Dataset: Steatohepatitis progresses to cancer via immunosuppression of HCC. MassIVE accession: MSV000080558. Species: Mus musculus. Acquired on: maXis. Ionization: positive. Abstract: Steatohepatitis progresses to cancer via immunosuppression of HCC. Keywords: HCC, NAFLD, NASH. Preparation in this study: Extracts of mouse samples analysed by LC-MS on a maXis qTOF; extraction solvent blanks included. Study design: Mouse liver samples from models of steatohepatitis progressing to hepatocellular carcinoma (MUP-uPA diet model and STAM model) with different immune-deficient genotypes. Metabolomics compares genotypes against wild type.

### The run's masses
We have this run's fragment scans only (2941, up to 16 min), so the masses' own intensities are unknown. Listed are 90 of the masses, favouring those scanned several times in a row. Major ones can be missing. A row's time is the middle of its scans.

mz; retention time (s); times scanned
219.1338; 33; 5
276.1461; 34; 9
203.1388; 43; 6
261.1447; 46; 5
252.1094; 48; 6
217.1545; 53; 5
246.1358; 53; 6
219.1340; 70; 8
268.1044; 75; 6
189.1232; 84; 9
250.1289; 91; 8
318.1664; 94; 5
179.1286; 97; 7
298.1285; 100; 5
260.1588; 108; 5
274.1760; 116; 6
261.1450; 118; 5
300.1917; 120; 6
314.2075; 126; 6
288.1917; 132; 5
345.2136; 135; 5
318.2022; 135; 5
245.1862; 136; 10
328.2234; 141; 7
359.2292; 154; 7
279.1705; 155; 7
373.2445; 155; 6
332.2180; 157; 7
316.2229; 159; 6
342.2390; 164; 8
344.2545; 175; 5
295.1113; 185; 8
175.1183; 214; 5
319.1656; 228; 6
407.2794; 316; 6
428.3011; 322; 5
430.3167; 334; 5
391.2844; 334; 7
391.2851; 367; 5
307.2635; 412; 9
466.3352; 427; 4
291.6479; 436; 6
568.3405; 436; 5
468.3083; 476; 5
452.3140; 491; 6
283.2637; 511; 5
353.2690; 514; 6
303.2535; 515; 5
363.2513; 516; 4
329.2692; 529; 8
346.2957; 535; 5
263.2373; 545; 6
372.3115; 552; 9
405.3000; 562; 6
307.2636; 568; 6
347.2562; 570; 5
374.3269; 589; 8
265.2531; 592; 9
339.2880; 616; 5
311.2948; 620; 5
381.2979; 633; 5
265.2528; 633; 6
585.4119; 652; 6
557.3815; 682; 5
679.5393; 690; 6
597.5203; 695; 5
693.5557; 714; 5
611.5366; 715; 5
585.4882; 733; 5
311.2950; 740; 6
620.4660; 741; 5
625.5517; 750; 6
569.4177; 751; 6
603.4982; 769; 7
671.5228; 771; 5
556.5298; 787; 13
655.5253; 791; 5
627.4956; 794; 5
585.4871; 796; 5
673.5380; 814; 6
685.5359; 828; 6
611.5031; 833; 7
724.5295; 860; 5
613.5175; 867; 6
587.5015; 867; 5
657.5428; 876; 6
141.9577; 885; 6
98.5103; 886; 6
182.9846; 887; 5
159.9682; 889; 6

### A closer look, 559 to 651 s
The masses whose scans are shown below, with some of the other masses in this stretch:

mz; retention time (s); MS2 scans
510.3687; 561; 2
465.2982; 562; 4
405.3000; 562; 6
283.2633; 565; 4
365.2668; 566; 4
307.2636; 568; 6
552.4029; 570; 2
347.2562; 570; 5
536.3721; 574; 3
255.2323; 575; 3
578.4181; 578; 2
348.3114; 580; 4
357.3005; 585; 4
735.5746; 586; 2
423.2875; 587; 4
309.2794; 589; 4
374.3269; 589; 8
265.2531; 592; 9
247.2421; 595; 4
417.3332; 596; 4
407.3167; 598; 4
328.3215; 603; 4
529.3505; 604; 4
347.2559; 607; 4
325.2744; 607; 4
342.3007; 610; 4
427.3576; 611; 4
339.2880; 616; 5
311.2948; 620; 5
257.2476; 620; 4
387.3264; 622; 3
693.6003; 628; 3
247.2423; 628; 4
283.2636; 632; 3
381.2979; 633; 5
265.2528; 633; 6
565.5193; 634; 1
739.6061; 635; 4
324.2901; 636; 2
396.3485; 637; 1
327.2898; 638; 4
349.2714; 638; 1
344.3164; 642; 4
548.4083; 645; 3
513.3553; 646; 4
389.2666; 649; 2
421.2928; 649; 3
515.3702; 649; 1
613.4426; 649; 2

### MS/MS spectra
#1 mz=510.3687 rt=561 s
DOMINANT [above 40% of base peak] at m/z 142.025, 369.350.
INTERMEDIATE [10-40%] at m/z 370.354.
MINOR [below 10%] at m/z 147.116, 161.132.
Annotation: C29H52NO4P, [M+H]+: CC(C)CCCC(C)C1CCC2C3CC=C4CC(OP(=O)(O)OCCN)CCC4(C)C3CCC12C or an isomer (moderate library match).
Assigned peaks: 142.025 = C2H9NO4P+; 147.116 = C11H15+; 161.132 = C12H17+; 369.350 = C27H45+

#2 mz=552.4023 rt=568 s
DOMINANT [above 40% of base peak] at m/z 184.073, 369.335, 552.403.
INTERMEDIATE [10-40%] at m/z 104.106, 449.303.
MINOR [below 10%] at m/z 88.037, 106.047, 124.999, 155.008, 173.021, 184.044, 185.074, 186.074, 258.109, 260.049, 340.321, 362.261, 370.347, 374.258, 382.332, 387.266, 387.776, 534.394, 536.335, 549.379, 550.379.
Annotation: LPC 20:0, C28H58NO7P, [M+H]+; lysophosphatidylcholine by its class-specific fragments. The spectrum gives chain length, not branching or attachment site.
Assigned peaks: 104.106 = C5H14NO+; 124.999 = C2H6O4P+; 173.021 = C3H10O6P+; 184.073 = C5H15NO4P+; 186.074 = C8H12NO4+; 258.109 = C8H21NO6P+; 340.321 = C21H42NO2+; 369.335 = C23H45O3+; 370.347 = C26H44N+; 552.403 = precursor

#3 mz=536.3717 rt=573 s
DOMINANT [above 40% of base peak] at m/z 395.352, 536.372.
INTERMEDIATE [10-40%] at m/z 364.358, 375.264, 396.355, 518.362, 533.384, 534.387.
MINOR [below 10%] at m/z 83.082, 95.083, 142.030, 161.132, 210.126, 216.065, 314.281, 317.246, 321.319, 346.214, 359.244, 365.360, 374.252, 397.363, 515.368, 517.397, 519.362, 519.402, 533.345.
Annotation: LPE 22:1, C27H54NO7P, [M+H]+; lysophosphatidylethanolamine by its class-specific fragments. Double-bond position and branching are not determined.
Assigned peaks: 161.132 = C12H17+; 210.126 = C15H16N+; 346.214 = C17H33NO4P+; 375.264 = C20H40O4P+; 536.372 = precursor

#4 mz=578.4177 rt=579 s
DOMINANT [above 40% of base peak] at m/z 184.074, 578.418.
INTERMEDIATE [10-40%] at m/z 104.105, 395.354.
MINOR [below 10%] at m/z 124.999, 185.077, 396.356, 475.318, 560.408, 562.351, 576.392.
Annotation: Level 3: LPC 22:1 | C30H60NO7P | [M+H]+.
Assigned peaks: 124.999 = C2H6O4P+; 395.354 = C28H45N+•; 578.418 = precursor

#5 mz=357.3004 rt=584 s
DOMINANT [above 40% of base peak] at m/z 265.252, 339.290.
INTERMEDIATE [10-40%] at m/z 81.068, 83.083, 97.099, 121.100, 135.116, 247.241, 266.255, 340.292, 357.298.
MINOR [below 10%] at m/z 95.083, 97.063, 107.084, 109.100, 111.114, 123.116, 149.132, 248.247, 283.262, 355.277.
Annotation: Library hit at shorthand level: MG 18:1 | C21H40O4 | [M+H]+. Class: monoacylglycerol.
Assigned peaks: 121.100 = C9H13+; 123.116 = C9H15+; 135.116 = C10H15+; 149.132 = C11H17+; 247.241 = C18H31+; 265.252 = C18H33O+ (loss of C3H8O3); 283.262 = C18H35O2+ (loss of C3H6O2); 357.298 = precursor

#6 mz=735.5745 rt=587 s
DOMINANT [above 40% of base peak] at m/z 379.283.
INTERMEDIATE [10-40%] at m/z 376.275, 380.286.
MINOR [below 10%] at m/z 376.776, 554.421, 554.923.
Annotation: Elutes with scan 5, and together they fit one molecule, C21H40O4, as [M+H]+ there and [2M+Na]+ here. That would make the ion C42H80NaO8+.
Assigned peaks: 376.275 = C27H36O+•; 379.283 = C23H39O4+

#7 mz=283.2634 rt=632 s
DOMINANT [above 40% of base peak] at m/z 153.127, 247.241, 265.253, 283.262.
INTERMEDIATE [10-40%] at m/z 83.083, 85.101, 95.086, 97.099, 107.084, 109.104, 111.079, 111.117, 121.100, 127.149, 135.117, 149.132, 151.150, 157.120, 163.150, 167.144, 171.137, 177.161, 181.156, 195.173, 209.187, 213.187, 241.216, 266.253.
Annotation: Ion formula C18H35O2+; adduct and structure open. (p = 1.00). Likely class: Fatty Acyls.
Assigned peaks: 85.101 = C6H13+; 95.086 = C7H11+; 107.084 = C8H11+; 111.079 = C7H11O+; 111.117 = C8H15+; 121.100 = C9H13+; 135.117 = C10H15+; 149.132 = C11H17+; 153.127 = C10H17O+; 171.137 = C10H19O2+; 195.173 = C13H23O+ (loss of C5H12O); 247.241 = C18H31+ (loss of 2 H2O); 265.253 = C18H33O+ (loss of H2O); 283.262 = precursor

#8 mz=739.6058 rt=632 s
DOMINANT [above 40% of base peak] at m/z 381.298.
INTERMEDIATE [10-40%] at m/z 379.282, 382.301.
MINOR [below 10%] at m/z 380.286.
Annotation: Ion formula C42H84NaO8+; adduct and structure open. (p = 0.96).
Assigned peaks: 379.282 = C23H39O4+; 381.298 = C23H41O4+

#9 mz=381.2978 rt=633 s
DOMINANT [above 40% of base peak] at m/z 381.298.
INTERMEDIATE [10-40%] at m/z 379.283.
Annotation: Ion formula C21H42NaO4+; adduct and structure open. This ion alone may not settle the call.

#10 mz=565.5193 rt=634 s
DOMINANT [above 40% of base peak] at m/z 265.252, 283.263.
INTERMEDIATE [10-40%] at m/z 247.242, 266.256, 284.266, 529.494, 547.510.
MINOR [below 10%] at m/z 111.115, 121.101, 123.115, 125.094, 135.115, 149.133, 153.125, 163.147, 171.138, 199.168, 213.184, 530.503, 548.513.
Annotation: Ion formula C36H69O4+; adduct and structure open.

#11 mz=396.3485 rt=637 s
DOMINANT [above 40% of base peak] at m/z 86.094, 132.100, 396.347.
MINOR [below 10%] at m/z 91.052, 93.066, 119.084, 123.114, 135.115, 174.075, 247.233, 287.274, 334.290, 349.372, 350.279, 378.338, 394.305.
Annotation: Ion formula C24H46NO3+; adduct and structure open. A better scan would help confirm this.

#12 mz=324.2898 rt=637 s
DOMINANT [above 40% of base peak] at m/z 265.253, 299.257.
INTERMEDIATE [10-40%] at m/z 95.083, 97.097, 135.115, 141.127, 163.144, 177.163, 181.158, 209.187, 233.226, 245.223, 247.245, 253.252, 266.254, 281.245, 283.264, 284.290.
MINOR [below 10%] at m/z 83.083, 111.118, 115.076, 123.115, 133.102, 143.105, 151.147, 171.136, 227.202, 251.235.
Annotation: Ion formula C20H38NO2+; adduct and structure open. A better scan would help confirm this. Much of the strong signal is not assigned to this ion.

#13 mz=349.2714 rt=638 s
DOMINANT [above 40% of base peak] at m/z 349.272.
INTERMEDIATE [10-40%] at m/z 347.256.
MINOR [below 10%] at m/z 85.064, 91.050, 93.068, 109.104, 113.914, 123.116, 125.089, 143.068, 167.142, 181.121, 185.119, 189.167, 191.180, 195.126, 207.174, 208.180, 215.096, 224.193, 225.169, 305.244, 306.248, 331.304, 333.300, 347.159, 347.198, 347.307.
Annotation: Fragments with one fitting formula: 167.142 C11H19O+, 123.116 C9H15+. Formula: undetermined. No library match.

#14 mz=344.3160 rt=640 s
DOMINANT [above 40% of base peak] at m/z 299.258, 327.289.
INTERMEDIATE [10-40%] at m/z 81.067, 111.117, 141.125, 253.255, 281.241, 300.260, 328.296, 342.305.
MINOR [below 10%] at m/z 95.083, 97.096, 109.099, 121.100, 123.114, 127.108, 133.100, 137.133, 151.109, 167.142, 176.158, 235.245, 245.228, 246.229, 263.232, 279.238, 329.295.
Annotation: Ion formula C20H42NO3+; adduct and structure open. A better scan would help confirm this. (p = 0.97).
Assigned peaks: 121.100 = C9H13+; 167.142 = C11H19O+; 299.258 = C18H35O3+ (loss of C2H7N); 327.289 = C20H39O3+ (loss of NH3)
Chance of each structure for C20H38O3 [M+NH4]+: ethyl 3-oxooctadecanoate, CCCCCCCCCCCCCCCC(=O)CC(=O)OCC 0.09; ethyl 10-oxooctadecanoate, CCCCCCCCC(=O)CCCCCCCCC(=O)OCC 0.04; other 0.87

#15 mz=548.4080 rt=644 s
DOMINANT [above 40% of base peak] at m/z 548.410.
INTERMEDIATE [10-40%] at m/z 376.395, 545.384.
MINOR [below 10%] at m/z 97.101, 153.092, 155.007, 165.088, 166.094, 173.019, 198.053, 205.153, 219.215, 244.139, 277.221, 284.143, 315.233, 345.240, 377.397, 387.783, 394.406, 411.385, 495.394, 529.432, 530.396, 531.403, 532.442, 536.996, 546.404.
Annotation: Losses from the precursor: H2O to 530.396. Fragments with one fitting formula: 97.101 C7H13+. Formula: undetermined. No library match.

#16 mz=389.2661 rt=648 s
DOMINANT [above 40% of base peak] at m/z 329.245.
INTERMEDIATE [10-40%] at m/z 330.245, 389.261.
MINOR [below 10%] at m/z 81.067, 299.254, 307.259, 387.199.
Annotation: Likely formula C22H38O4 ([M+Na]+, ion C22H38NaO4+). A better scan would help confirm this. (p = 0.80).
Assigned peaks: 307.259 = C18H36NaO2+ (loss of C4H2O2); 389.261 = precursor
Chance of each structure for C22H38O4 [M+Na]+: CC(=O)OC1(C)CCC2C(C)(C)CCCC2(C)C1CCC(C)CC(=O)O 0.32; C=CC(C)(O)CCC1C(C)(O)CC(OC(C)=O)C2C(C)(C)CCCC21C 0.04; CC(=O)OC(C)CCC1C(C)(OC(C)=O)CCC2C(C)(C)CCCC21C 0.03; other 0.61

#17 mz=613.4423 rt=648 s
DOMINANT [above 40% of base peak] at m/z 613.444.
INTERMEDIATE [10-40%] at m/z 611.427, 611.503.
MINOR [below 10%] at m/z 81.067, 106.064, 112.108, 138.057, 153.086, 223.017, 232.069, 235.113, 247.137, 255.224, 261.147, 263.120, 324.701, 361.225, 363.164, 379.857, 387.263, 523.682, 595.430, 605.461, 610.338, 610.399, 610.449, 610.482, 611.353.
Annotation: Losses from the precursor: H2O to 595.430. Fragments with one fitting formula: 106.064 C7H8N+. Formula: undetermined. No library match.

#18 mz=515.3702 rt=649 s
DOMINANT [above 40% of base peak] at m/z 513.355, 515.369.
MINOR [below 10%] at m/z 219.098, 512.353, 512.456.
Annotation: Best ion formula, uncertain: C30H52NaO5+.

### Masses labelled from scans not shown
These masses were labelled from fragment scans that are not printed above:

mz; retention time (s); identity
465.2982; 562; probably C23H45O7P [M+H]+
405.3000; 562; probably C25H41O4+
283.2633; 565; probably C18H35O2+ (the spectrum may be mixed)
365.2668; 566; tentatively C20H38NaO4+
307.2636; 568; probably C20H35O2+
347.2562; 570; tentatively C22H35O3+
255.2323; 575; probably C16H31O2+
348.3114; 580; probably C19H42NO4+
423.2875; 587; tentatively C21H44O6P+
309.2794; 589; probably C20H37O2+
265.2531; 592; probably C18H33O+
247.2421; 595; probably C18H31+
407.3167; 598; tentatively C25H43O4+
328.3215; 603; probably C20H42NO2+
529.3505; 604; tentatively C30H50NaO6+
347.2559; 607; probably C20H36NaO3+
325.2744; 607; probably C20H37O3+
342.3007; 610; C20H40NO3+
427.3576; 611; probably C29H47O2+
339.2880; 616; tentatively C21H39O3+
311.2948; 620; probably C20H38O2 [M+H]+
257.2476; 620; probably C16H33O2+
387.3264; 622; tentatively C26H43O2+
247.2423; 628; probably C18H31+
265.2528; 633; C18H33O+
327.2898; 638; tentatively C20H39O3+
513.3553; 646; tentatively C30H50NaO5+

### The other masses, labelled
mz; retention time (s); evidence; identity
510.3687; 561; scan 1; tentatively CC(C)CCCC(C)C1CCC2C3CC=C4CC(OP(=O)(O)OCCN)CCC4(C)C3CCC12C or an isomer, C29H52NO4P [M+H]+
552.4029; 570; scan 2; LPC 20:0, C28H58NO7P [M+H]+
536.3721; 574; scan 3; LPE 22:1, C27H54NO7P [M+H]+
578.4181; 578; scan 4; LPC 22:1, C30H60NO7P [M+H]+
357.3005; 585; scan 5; putatively MG 18:1, C21H40O4 [M+H]+
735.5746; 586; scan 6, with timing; probably [2M+Na]+ of the molecule that gives 357.3005 (putatively MG 18:1)
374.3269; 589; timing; probably [M+NH4]+ of the molecule that gives 357.3005 (putatively MG 18:1)
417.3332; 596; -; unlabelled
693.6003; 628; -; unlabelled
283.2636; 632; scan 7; C18H35O2+
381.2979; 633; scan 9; probably C21H42NaO4+
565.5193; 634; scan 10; probably C36H69O4+
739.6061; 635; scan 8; C42H84NaO8+
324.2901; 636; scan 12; probably C20H38NO2+ (the spectrum may be mixed)
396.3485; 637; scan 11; probably C24H46NO3+
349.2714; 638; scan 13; unlabelled
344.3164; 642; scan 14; probably C20H42NO3+
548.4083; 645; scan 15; unlabelled
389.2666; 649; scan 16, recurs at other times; probably C22H38O4 [M+Na]+ (perhaps background, or a peak's tail)
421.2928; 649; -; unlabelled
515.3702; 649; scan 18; tentatively C30H52NaO5+
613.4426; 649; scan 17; unlabelled

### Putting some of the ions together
- At 585 s, 3 masses probably come from one molecule, putatively MG 18:1 (C21H40O4): 357.3005 [M+H]+, 374.3269 [M+NH4]+ and 735.5746 [2M+Na]+.